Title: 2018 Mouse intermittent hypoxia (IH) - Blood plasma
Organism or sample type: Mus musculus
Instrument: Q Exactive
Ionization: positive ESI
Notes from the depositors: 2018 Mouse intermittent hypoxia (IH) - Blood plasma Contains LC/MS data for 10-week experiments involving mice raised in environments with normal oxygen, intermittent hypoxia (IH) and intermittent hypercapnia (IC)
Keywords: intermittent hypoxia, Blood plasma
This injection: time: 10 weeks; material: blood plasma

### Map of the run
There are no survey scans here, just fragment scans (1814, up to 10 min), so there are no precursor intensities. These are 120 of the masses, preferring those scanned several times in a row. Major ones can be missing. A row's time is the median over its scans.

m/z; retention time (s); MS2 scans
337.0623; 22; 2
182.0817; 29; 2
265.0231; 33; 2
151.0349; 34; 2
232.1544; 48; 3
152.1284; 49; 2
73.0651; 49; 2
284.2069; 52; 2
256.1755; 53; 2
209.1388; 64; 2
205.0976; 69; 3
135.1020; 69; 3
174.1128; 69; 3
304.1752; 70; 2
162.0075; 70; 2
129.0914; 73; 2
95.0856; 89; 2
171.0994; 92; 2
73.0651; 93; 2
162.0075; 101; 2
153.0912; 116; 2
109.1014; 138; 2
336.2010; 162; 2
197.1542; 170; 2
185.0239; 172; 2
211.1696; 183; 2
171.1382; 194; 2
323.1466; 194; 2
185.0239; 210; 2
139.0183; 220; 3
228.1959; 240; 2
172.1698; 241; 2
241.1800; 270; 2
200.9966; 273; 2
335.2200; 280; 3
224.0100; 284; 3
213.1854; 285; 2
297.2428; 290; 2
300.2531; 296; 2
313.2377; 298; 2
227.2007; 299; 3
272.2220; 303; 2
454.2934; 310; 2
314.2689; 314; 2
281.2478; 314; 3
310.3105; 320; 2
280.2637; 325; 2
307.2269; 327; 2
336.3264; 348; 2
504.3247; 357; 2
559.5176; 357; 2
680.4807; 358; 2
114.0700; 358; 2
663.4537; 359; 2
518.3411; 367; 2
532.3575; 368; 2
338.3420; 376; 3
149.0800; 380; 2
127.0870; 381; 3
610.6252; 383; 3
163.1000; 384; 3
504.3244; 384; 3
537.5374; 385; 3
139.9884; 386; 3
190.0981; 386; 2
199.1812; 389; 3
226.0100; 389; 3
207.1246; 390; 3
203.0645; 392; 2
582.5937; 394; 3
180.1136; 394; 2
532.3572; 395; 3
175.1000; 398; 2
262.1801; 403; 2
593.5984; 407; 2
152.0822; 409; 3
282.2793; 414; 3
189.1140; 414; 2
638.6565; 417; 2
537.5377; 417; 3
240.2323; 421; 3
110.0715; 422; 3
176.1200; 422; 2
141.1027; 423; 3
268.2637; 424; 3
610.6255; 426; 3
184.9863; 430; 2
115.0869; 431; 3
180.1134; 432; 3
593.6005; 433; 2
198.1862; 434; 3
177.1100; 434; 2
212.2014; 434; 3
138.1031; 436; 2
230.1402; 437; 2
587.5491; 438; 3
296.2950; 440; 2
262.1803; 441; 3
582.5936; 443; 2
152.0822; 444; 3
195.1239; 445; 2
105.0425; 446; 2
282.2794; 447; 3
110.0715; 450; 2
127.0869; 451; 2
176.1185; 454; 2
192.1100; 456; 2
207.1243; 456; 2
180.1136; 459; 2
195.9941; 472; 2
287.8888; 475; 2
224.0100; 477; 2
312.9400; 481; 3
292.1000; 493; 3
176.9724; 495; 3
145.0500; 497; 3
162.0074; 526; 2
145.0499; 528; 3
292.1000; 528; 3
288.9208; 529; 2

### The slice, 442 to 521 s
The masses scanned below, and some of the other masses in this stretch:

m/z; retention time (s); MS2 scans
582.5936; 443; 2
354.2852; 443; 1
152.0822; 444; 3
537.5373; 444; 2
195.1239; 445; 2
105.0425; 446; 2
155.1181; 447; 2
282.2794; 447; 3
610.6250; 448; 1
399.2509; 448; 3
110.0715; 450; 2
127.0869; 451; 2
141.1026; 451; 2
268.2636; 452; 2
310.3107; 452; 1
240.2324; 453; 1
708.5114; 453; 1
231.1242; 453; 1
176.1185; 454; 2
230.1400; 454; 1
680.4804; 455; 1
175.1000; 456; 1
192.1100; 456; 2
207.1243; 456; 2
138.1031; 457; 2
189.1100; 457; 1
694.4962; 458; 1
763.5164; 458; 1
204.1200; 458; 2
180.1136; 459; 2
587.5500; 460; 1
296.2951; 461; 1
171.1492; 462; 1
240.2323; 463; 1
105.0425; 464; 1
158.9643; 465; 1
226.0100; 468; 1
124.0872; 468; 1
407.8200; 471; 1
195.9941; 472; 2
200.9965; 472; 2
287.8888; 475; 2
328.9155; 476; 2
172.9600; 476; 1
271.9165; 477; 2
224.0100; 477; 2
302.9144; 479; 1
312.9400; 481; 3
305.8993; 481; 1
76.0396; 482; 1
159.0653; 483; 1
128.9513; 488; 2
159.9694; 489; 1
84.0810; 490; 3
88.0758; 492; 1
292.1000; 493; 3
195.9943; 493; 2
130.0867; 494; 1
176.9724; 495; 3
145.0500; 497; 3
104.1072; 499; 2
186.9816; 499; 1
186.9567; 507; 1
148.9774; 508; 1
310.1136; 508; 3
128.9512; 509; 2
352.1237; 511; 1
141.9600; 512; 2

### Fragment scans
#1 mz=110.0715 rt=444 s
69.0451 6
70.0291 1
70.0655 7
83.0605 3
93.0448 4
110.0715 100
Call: Composition C5H8N3+; not identified further. Estimated probability 1.00.
Annotated peaks: 69.0451 = C3H5N2+ loss of C2H3N; 70.0655 = C4H8N+ loss of CN2; 83.0605 = C4H7N2+ loss of HCN; 93.0448 = C5H5N2+ loss of NH3; 110.0715 = C5H8N3+ precursor

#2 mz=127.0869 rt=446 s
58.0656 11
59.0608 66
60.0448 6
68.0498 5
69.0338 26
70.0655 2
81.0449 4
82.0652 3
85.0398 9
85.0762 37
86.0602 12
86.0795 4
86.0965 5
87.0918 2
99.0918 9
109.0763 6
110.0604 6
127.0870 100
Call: Composition C6H11N2O+; not identified further. Estimated probability 1.00.
Annotated peaks: 58.0656 = C3H8N+ loss of C3H3NO; 59.0608 = C2H7N2+ loss of C4H4O; 60.0448 = C2H6NO+ loss of C4H5N; 68.0498 = C4H6N+ loss of C2H5NO; 69.0338 = C4H5O+ loss of C2H6N2; 81.0449 = C4H5N2+ loss of C2H6O; 82.0652 = C5H8N+ loss of CH3NO; 85.0398 = C3H5N2O+ loss of C3H6; 85.0762 = C4H9N2+ loss of C2H2O; 86.0602 = C4H8NO+ loss of C2H3N; 99.0918 = C5H11N2+ loss of CO; 109.0763 = C6H9N2+ loss of H2O; 110.0604 = C6H8NO+ loss of NH3; 127.0870 = C6H11N2O+ precursor

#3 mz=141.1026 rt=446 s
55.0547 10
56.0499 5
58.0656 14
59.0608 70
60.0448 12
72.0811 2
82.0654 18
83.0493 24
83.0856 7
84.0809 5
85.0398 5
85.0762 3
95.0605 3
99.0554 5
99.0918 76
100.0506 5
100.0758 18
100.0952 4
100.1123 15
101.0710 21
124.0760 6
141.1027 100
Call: Composition C7H13N2O+; not identified further. Estimated probability 1.00.
Annotated peaks: 55.0547 = C4H7+ loss of C3H6N2O; 56.0499 = C3H6N+ loss of C4H7NO; 58.0656 = C3H8N+ loss of C4H5NO; 59.0608 = C2H7N2+ loss of C5H6O; 60.0448 = C2H6NO+ loss of C5H7N; 82.0654 = C5H8N+ loss of C2H5NO; 83.0493 = C5H7O+ loss of C2H6N2; 83.0856 = C6H11+ loss of CH2N2O; 84.0809 = C5H10N+ loss of C2H3NO; 85.0398 = C3H5N2O+ loss of C4H8; 99.0554 = C4H7N2O+ loss of C3H6; 99.0918 = C5H11N2+ loss of C2H2O; 100.0758 = C5H10NO+ loss of C2H3N; 101.0710 = C4H9N2O+ loss of C3H4; 124.0760 = C7H10NO+ loss of NH3; 141.1027 = C7H13N2O+ precursor

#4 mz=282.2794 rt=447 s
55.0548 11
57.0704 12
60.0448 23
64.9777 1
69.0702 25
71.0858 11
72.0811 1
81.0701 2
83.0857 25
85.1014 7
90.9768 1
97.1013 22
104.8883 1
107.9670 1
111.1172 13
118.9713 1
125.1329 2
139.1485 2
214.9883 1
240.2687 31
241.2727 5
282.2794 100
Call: Composition C18H36NO+; not identified further. Possibly formed in the source. Estimated probability 1.00.
Annotated peaks: 55.0548 = C4H7+; 57.0704 = C4H9+; 60.0448 = C2H6NO+; 69.0702 = C5H9+; 71.0858 = C5H11+; 81.0701 = C6H9+; 83.0857 = C6H11+; 85.1014 = C6H13+; 97.1013 = C7H13+; 111.1172 = C8H15+; 125.1329 = C9H17+; 139.1485 = C10H19+; 240.2687 = C16H34N+ loss of C2H2O; 282.2794 = C18H36NO+ precursor

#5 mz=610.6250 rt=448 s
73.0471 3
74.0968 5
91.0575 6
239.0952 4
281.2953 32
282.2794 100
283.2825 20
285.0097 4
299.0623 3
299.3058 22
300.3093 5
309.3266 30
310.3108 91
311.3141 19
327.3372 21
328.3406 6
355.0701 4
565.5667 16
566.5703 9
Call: Composition C38H80N3O2+; not identified further. Another ion of the same compound would help confirm this. Estimated probability 0.94.
Annotated peaks: 74.0968 = C4H12N+; 281.2953 = C18H37N2+; 282.2794 = C18H36NO+; 299.3058 = C18H39N2O+; 309.3266 = C20H41N2+; 310.3108 = C20H40NO+; 327.3372 = C20H43N2O+; 565.5667 = C36H73N2O2+ loss of C2H7N

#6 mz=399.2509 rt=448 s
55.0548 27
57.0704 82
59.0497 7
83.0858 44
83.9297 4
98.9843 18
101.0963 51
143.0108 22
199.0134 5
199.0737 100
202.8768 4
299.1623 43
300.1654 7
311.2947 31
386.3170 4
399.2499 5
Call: Best structure, with high confidence: Tri(butoxyethyl)phosphate, CCCCOCCOP(=O)(OCCOCCCC)OCCOCCCC (C18H39O7P, [M+H]+). Estimated probability 0.96. Class: Organic phosphoric acids and derivatives.
Chance of each structure for C18H39O7P [M+H]+: Tri(butoxyethyl)phosphate, CCCCOCCOP(=O)(OCCOCCCC)OCCOCCCC 0.96; something else 0.04
Annotated peaks: 55.0548 = C4H7+; 57.0704 = C4H9+ from *CCCC; 59.0497 = C3H7O+; 83.0858 = C6H11+; 98.9843 = H4O4P+; 101.0963 = C6H13O+ from *CCOCCCC; 143.0108 = C2H8O5P+; 199.0737 = C6H16O5P+; 299.1623 = C12H28O6P+ from *OP(=O)(OCCOCCCC)OCCOCCCC; 399.2499 = C18H40O7P+ precursor

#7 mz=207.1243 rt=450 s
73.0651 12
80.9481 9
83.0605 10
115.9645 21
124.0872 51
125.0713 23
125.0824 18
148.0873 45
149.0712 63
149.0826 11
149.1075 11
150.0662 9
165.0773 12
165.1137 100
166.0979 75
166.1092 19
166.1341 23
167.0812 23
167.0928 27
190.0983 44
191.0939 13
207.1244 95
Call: Composition C10H15N4O+; not identified further. Estimated probability 0.99.
Annotated peaks: 73.0651 = C4H9O+; 83.0605 = C4H7N2+; 124.0872 = C6H10N3+ loss of C4H5NO; 125.0713 = C6H9N2O+ loss of C4H6N2; 125.0824 = C5H9N4+ loss of C5H6O; 148.0873 = C8H10N3+ loss of C2H5NO; 149.0712 = C8H9N2O+ loss of C2H6N2; 149.0826 = C7H9N4+ loss of C3H6O; 149.1075 = C9H13N2+ loss of CH2N2O; 150.0662 = C7H8N3O+ loss of C3H7N; 165.0773 = C7H9N4O+ loss of C3H6; 165.1137 = C8H13N4+ loss of C2H2O; 166.0979 = C8H12N3O+ loss of C2H3N; 167.0928 = C7H11N4O+ loss of C3H4; 190.0983 = C10H12N3O+ loss of NH3; 191.0939 = C9H11N4O+ loss of CH4; 207.1244 = C10H15N4O+ precursor

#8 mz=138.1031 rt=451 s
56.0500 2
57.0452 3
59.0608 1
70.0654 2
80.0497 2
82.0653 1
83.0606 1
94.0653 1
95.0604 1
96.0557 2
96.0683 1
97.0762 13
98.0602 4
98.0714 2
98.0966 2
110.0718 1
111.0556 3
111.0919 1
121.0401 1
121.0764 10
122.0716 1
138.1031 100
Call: Composition C7H12N3+; not identified further. Estimated probability 1.00.
Annotated peaks: 56.0500 = C3H6N+ loss of C4H6N2; 57.0452 = C2H5N2+ loss of C5H7N; 59.0608 = C2H7N2+ loss of C5H5N; 70.0654 = C4H8N+ loss of C3H4N2; 80.0497 = C5H6N+ loss of C2H6N2; 82.0653 = C5H8N+ loss of C2H4N2; 83.0606 = C4H7N2+ loss of C3H5N; 94.0653 = C6H8N+ loss of CH4N2; 95.0604 = C5H7N2+ loss of C2H5N; 96.0557 = C4H6N3+ loss of C3H6; 97.0762 = C5H9N2+ loss of C2H3N; 98.0714 = C4H8N3+ loss of C3H4; 98.0966 = C6H12N+ loss of CN2; 110.0718 = C5H8N3+ loss of C2H4; 111.0919 = C6H11N2+ loss of HCN; 121.0764 = C7H9N2+ loss of NH3; 122.0716 = C6H8N3+ loss of CH4; 138.1031 = C7H12N3+ precursor

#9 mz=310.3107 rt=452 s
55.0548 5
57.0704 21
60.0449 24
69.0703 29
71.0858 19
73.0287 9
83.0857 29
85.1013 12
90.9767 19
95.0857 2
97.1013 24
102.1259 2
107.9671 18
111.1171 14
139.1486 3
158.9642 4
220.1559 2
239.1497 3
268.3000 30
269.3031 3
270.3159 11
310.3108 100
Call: Composition C20H40NO+; not identified further. Possibly formed in the source. Estimated probability 1.00.
Annotated peaks: 55.0548 = C4H7+; 57.0704 = C4H9+; 60.0449 = C2H6NO+; 69.0703 = C5H9+; 71.0858 = C5H11+; 83.0857 = C6H11+; 85.1013 = C6H13+; 95.0857 = C7H11+; 97.1013 = C7H13+; 111.1171 = C8H15+; 139.1486 = C10H19+; 268.3000 = C18H38N+ loss of C2H2O; 310.3108 = C20H40NO+ precursor

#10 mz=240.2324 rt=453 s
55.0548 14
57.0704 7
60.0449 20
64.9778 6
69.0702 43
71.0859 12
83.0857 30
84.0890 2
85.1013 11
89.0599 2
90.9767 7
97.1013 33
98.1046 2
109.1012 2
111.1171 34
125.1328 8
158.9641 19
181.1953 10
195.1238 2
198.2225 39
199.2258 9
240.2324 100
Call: Composition C15H30NO+; not identified further. Estimated probability 1.00.
Annotated peaks: 55.0548 = C4H7+; 57.0704 = C4H9+; 60.0449 = C2H6NO+; 69.0702 = C5H9+; 71.0859 = C5H11+; 83.0857 = C6H11+; 85.1013 = C6H13+; 97.1013 = C7H13+; 111.1171 = C8H15+; 125.1328 = C9H17+; 181.1953 = C13H25+ loss of C2H5NO; 198.2225 = C13H28N+ loss of C2H2O; 240.2324 = C15H30NO+ precursor

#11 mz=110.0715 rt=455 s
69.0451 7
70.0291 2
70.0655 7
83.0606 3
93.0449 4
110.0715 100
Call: Composition C5H8N3+; not identified further. Estimated probability 1.00.
Annotated peaks: 69.0451 = C3H5N2+ loss of C2H3N; 70.0655 = C4H8N+ loss of CN2; 83.0606 = C4H7N2+ loss of HCN; 93.0449 = C5H5N2+ loss of NH3; 110.0715 = C5H8N3+ precursor

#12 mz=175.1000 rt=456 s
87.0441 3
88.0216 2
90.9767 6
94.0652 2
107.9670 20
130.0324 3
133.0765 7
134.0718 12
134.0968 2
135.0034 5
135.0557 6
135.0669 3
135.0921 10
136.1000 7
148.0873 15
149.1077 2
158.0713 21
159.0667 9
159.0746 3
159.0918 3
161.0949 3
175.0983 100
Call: Tentative composition C9H11N4+. Estimated probability 0.88.
Annotated peaks: 94.0652 = C6H8N+ loss of C3H3N3; 133.0765 = C8H9N2+ loss of CH2N2; 134.0718 = C7H8N3+ loss of C2H3N; 135.0669 = C6H7N4+ loss of C3H4; 135.0921 = C8H11N2+ loss of CN2; 148.0873 = C8H10N3+ loss of HCN; 158.0713 = C9H8N3+ loss of NH3; 159.0667 = C8H7N4+ loss of CH4; 175.0983 = C9H11N4+ precursor

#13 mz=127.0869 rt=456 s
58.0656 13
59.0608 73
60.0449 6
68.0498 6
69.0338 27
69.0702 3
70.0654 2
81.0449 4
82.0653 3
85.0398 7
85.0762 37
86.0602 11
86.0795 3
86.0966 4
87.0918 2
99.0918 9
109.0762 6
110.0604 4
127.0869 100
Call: Likely formula C6H10N2O ([M+H]+, ion C6H11N2O+). Estimated probability 0.91.
Chance of each structure for C6H10N2O [M+H]+: 2,4-dimethyl-4,5-dihydro-1H-pyrimidin-6-one, CC1=NC(C)CC(=O)N1 0.45; 2-methyl-1,4,5,6-tetrahydro-1,3-diazepin-7-one, CC1=NCCCC(=O)N1 0.06; something else 0.49
Annotated peaks: 58.0656 = C3H8N+ loss of C3H3NO; 59.0608 = C2H7N2+ loss of C4H4O; 60.0449 = C2H6NO+ loss of C4H5N; 68.0498 = C4H6N+ loss of C2H5NO; 69.0338 = C4H5O+ loss of C2H6N2; 81.0449 = C4H5N2+ loss of C2H6O; 85.0398 = C3H5N2O+ loss of C3H6; 85.0762 = C4H9N2+ loss of C2H2O; 86.0602 = C4H8NO+ loss of C2H3N; 99.0918 = C5H11N2+ loss of CO; 109.0762 = C6H9N2+ loss of H2O; 110.0604 = C6H8NO+ loss of NH3; 127.0869 = C6H11N2O+ precursor

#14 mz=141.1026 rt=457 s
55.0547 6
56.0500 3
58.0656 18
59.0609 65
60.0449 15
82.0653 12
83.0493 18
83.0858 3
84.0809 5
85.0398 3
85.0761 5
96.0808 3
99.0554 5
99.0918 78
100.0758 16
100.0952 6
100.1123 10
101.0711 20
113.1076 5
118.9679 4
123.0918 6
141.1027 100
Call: Composition C7H13N2O+; not identified further. Estimated probability 1.00.
Annotated peaks: 55.0547 = C4H7+ loss of C3H6N2O; 58.0656 = C3H8N+ loss of C4H5NO; 59.0609 = C2H7N2+ loss of C5H6O; 60.0449 = C2H6NO+ loss of C5H7N; 82.0653 = C5H8N+ loss of C2H5NO; 83.0493 = C5H7O+ loss of C2H6N2; 84.0809 = C5H10N+ loss of C2H3NO; 85.0761 = C4H9N2+ loss of C3H4O; 99.0554 = C4H7N2O+ loss of C3H6; 99.0918 = C5H11N2+ loss of C2H2O; 100.0758 = C5H10NO+ loss of C2H3N; 101.0711 = C4H9N2O+ loss of C3H4; 113.1076 = C6H13N2+ loss of CO; 123.0918 = C7H11N2+ loss of H2O; 141.1027 = C7H13N2O+ precursor

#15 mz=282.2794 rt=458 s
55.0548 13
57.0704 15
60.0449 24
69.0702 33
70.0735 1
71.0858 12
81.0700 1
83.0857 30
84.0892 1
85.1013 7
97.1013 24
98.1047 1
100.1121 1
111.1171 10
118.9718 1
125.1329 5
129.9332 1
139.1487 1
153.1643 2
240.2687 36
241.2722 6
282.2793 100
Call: Composition C18H36NO+; not identified further. Possibly formed in the source. Estimated probability 1.00.
Annotated peaks: 55.0548 = C4H7+; 57.0704 = C4H9+; 60.0449 = C2H6NO+; 69.0702 = C5H9+; 71.0858 = C5H11+; 83.0857 = C6H11+; 85.1013 = C6H13+; 97.1013 = C7H13+; 111.1171 = C8H15+; 125.1329 = C9H17+; 153.1643 = C11H21+; 240.2687 = C16H34N+ loss of C2H2O; 282.2793 = C18H36NO+ precursor

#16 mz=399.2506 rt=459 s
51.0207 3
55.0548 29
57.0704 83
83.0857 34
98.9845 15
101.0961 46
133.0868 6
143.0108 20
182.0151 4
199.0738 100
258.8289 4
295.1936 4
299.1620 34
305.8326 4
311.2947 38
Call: Best structure, with high confidence: Tri(butoxyethyl)phosphate, CCCCOCCOP(=O)(OCCOCCCC)OCCOCCCC (C18H39O7P, [M+H]+). Estimated probability 0.95. Class: Organic phosphoric acids and derivatives.
Chance of each structure for C18H39O7P [M+H]+: Tri(butoxyethyl)phosphate, CCCCOCCOP(=O)(OCCOCCCC)OCCOCCCC 0.95; something else 0.05
Annotated peaks: 55.0548 = C4H7+; 57.0704 = C4H9+ from *CCCC; 83.0857 = C6H11+; 98.9845 = H4O4P+; 101.0961 = C6H13O+ from *CCOCCCC; 133.0868 = C6H13O3+; 143.0108 = C2H8O5P+; 199.0738 = C6H16O5P+; 299.1620 = C12H28O6P+ from *OP(=O)(OCCOCCCC)OCCOCCCC

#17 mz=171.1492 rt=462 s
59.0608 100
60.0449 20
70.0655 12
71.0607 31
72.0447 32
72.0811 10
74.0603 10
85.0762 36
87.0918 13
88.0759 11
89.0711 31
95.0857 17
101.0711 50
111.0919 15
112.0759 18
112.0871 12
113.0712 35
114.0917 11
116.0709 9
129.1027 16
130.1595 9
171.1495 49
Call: Likely formula C9H18N2O ([M+H]+, ion C9H19N2O+). Estimated probability 0.82.
Annotated peaks: 59.0608 = C2H7N2+; 60.0449 = C2H6NO+; 70.0655 = C4H8N+; 71.0607 = C3H7N2+; 72.0447 = C3H6NO+ loss of C6H13N; 72.0811 = C4H10N+ loss of C5H9NO; 74.0603 = C3H8NO+ loss of C6H11N; 85.0762 = C4H9N2+ loss of C5H10O; 87.0918 = C4H11N2+ loss of C5H8O; 88.0759 = C4H10NO+ loss of C5H9N; 89.0711 = C3H9N2O+ loss of C6H10; 95.0857 = C7H11+ loss of C2H8N2O; 101.0711 = C4H9N2O+ loss of C5H10; 111.0919 = C6H11N2+ loss of C3H8O; 112.0759 = C6H10NO+ loss of C3H9N; 113.0712 = C5H9N2O+ loss of C4H10; 114.0917 = C6H12NO+ loss of C3H7N; 129.1027 = C6H13N2O+ loss of C3H6; 171.1495 = C9H19N2O+ precursor

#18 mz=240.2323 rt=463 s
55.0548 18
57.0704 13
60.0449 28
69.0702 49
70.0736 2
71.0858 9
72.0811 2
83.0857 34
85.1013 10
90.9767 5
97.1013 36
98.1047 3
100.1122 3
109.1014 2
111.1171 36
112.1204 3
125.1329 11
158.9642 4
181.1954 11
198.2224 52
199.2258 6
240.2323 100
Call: Composition C15H30NO+; not identified further. Estimated probability 1.00.
Annotated peaks: 55.0548 = C4H7+; 57.0704 = C4H9+; 60.0449 = C2H6NO+; 69.0702 = C5H9+; 71.0858 = C5H11+; 72.0811 = C4H10N+; 83.0857 = C6H11+; 85.1013 = C6H13+; 97.1013 = C7H13+; 100.1122 = C6H14N+; 111.1171 = C8H15+; 125.1329 = C9H17+; 181.1954 = C13H25+ loss of C2H5NO; 198.2224 = C13H28N+ loss of C2H2O; 240.2323 = C15H30NO+ precursor

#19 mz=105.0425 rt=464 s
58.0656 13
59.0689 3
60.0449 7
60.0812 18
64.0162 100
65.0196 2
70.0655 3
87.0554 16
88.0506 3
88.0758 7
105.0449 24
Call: Composition C4H6N2Na+; not identified further. Another ion of the same compound would help confirm this. Estimated probability 0.92.
Annotated peaks: 64.0162 = C2H3NNa+ loss of C2H3N

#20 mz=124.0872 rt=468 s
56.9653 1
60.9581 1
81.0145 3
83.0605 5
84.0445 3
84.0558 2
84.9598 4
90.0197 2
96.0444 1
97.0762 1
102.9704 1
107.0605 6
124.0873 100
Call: Composition C6H10N3+; not identified further. Estimated probability 1.00. Class: Diazines.
Annotated peaks: 83.0605 = C4H7N2+ loss of C2H3N; 84.0558 = C3H6N3+ loss of C3H4; 97.0762 = C5H9N2+ loss of HCN; 107.0605 = C6H7N2+ loss of NH3; 124.0873 = C6H10N3+ precursor

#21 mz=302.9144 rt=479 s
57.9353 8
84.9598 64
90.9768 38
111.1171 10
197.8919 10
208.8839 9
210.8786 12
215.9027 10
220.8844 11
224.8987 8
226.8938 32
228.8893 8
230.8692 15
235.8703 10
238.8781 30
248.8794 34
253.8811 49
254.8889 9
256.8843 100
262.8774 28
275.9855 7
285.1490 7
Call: Reads as inorganic or metal-containing ion. Estimated probability 0.80.

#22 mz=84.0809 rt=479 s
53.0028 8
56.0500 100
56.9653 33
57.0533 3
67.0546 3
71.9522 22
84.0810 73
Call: Composition C5H10N+; not identified further. Estimated probability 0.99.
Chance of each structure for C5H11NO [M+H-H2O]+: N-Butylformamide, CCCCNC=O 0.09; Pentanamide, CCCCC(N)=O 0.05; N-Isobutylformamide, CC(C)CNC=O 0.03; Diethylformamide, CCN(C=O)CC 0.03; something else 0.80
Annotated peaks: 56.0500 = C3H6N+ loss of C2H4; 84.0810 = C5H10N+ precursor

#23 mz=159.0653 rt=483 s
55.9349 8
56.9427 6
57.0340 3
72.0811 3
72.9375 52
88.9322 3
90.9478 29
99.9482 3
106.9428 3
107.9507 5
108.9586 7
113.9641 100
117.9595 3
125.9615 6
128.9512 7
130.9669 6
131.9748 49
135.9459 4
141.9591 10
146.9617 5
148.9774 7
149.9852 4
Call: Composition C7H11O4+; not identified further. Possibly formed in the source. Some main peaks are unassigned, so the spectrum may be mixed.

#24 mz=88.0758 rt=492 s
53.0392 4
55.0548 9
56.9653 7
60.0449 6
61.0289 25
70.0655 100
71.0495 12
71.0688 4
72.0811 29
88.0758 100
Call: Likely formula C4H9NO ([M+H]+, ion C4H10NO+). Estimated probability 0.94.
Chance of each structure for C4H9NO [M+H]+: Isobutyramide, CC(C)C(N)=O 0.25; 3-aminobutan-2-one, CC(=O)C(C)N 0.05; something else 0.70
Annotated peaks: 53.0392 = C4H5+ loss of H2O + NH3; 60.0449 = C2H6NO+ loss of C2H4; 70.0655 = C4H8N+ loss of H2O; 71.0495 = C4H7O+ loss of NH3; 88.0758 = C4H10NO+ precursor

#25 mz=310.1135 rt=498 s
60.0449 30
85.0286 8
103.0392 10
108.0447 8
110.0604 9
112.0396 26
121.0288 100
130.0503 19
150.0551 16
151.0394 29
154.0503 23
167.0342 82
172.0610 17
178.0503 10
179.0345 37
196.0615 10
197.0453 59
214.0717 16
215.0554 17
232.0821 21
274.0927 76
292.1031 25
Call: N-acetylneuraminate, C11H19NO9, [M+H]+, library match (level 2). SMILES CC(O)=NC1C(O)CC(O)(C(=O)O)OC1C(O)C(O)CO Could also be Aceneuramic acid (CC(=O)NC(C(O)CC(=O)C(=O)O)C(O)C(O)C(O)CO).
Annotated peaks: 60.0449 = C2H6NO+; 85.0286 = C4H5O2+; 103.0392 = C4H7O3+; 108.0447 = C6H6NO+; 110.0604 = C6H8NO+; 112.0396 = C5H6NO2+; 121.0288 = C7H5O2+; 130.0503 = C5H8NO3+; 150.0551 = C8H8NO2+; 151.0394 = C8H7O3+; 154.0503 = C7H8NO3+; 167.0342 = C8H7O4+; 172.0610 = C7H10NO4+; 178.0503 = C9H8NO3+; 179.0345 = C9H7O4+; 196.0615 = C9H10NO4+; 197.0453 = C9H9O5+; 214.0717 = C9H12NO5+; 215.0554 = C9H11O6+; 232.0821 = C9H14NO6+ loss of C2H6O3; 274.0927 = C11H16NO7+ loss of 2 H2O; 292.1031 = C11H18NO8+ loss of H2O

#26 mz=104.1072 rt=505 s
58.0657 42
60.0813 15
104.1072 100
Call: Composition C5H14NO+; not identified further. Estimated probability 1.00. Class: Organonitrogen compounds.
Annotated peaks: 58.0657 = C3H8N+ loss of C2H6O; 60.0813 = C3H10N+ loss of C2H4O; 104.1072 = C5H14NO+ precursor

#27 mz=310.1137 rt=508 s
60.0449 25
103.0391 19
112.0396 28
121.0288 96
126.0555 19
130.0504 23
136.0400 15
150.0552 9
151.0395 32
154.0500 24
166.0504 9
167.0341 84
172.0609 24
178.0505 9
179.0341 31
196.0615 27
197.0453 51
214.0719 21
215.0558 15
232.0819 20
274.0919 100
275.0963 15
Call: [M+H]+, C11H19NO9, CC(O)=NC1C(O)CC(O)(C(=O)O)OC1C(O)C(O)CO, N-acetylneuraminate [level 2] Could also be Aceneuramic acid (CC(=O)NC(C(O)CC(=O)C(=O)O)C(O)C(O)C(O)CO). Belongs to Organic oxygen compounds / Organooxygen compounds.
Annotated peaks: 60.0449 = C2H6NO+; 103.0391 = C4H7O3+; 112.0396 = C5H6NO2+; 121.0288 = C7H5O2+; 126.0555 = C6H8NO2+; 130.0504 = C5H8NO3+; 136.0400 = C7H6NO2+; 150.0552 = C8H8NO2+; 151.0395 = C8H7O3+; 154.0500 = C7H8NO3+; 166.0504 = C8H8NO3+; 167.0341 = C8H7O4+; 172.0609 = C7H10NO4+; 178.0505 = C9H8NO3+; 179.0341 = C9H7O4+; 196.0615 = C9H10NO4+; 197.0453 = C9H9O5+; 214.0719 = C9H12NO5+; 215.0558 = C9H11O6+; 232.0819 = C9H14NO6+ loss of C2H6O3; 274.0919 = C11H16NO7+ loss of 2 H2O

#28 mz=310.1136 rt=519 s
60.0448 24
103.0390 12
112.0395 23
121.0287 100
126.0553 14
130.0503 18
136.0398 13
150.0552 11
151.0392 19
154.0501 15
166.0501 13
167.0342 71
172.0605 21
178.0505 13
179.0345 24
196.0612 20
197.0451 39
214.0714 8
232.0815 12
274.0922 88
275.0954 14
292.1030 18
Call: C11H19NO9, seen as [M+H]+. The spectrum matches N-acetylneuraminate, CC(O)=NC1C(O)CC(O)(C(=O)O)OC1C(O)C(O)CO (MSI level 2). The spectrum does not separate it from Aceneuramic acid (CC(=O)NC(C(O)CC(=O)C(=O)O)C(O)C(O)C(O)CO). Belongs to Organic oxygen compounds > Organooxygen compounds.
Annotated peaks: 60.0448 = C2H6NO+; 103.0390 = C4H7O3+; 112.0395 = C5H6NO2+; 121.0287 = C7H5O2+; 126.0553 = C6H8NO2+; 130.0503 = C5H8NO3+; 136.0398 = C7H6NO2+; 150.0552 = C8H8NO2+; 151.0392 = C8H7O3+; 154.0501 = C7H8NO3+; 166.0501 = C8H8NO3+; 167.0342 = C8H7O4+; 172.0605 = C7H10NO4+; 178.0505 = C9H8NO3+; 179.0345 = C9H7O4+; 196.0612 = C9H10NO4+; 197.0451 = C9H9O5+; 214.0714 = C9H12NO5+; 232.0815 = C9H14NO6+ loss of C2H6O3; 274.0922 = C11H16NO7+ loss of 2 H2O; 292.1030 = C11H18NO8+ loss of H2O

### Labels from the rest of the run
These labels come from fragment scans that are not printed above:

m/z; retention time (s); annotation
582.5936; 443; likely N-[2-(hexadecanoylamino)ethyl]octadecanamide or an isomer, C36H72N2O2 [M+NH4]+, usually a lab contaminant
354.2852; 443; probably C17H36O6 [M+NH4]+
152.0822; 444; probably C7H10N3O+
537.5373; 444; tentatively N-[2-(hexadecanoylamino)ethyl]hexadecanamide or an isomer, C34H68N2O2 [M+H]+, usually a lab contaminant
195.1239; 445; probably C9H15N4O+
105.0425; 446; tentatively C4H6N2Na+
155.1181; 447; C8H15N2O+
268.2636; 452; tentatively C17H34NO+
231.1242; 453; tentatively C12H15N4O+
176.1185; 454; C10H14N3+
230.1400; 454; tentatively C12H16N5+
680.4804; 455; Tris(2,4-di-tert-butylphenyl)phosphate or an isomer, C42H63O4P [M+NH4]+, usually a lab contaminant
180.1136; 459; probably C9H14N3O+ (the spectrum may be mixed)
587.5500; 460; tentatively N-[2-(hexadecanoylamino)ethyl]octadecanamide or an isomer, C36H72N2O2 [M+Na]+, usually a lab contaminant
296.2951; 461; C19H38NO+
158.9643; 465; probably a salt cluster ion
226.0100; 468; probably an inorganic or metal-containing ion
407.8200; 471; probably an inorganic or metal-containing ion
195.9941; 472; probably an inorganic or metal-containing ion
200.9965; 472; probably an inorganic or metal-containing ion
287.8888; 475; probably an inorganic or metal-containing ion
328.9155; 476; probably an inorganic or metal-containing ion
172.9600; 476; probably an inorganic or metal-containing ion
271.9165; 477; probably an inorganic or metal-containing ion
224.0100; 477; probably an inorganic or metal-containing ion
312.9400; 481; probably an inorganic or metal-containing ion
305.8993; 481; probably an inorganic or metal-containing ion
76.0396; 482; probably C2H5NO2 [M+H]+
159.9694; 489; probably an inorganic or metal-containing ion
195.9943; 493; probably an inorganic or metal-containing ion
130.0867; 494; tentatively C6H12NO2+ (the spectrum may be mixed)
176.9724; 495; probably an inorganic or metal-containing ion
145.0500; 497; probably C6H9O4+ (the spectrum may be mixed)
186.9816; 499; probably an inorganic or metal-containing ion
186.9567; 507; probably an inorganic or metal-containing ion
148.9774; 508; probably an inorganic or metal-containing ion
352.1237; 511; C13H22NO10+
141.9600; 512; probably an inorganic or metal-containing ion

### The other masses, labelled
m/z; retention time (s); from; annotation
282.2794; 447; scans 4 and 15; C18H36NO+
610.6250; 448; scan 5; probably C38H80N3O2+
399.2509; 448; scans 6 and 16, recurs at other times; Tri(butoxyethyl)phosphate, C18H39O7P [M+H]+, usually a lab contaminant (perhaps background, or a peak's tail)
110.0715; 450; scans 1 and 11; C5H8N3+
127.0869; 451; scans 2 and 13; probably C6H10N2O [M+H]+
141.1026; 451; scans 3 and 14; C7H13N2O+
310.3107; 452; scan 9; C20H40NO+
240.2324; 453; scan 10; C15H30NO+
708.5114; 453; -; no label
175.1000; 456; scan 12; tentatively C9H11N4+
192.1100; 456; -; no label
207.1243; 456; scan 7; C10H15N4O+
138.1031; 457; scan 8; C7H12N3+
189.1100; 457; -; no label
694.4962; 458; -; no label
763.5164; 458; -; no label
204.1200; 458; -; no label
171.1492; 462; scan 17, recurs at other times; probably C9H18N2O [M+H]+ (perhaps background, or a peak's tail)
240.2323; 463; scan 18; C15H30NO+
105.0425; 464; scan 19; probably C4H6N2Na+
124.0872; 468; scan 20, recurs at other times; C6H10N3+ (perhaps background, or a peak's tail)
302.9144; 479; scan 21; probably an inorganic or metal-containing ion
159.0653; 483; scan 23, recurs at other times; probably C7H11O4+ (the spectrum may be mixed) (perhaps background, or a peak's tail)
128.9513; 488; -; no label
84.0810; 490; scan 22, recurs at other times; C5H10N+ (perhaps background, or a peak's tail)
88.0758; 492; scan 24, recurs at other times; probably C4H9NO [M+H]+ (perhaps background, or a peak's tail)
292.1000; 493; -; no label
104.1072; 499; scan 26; C5H14NO+
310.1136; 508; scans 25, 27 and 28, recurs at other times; putatively N-acetylneuraminate or an isomer, C11H19NO9 [M+H]+ (perhaps background, or a peak's tail)
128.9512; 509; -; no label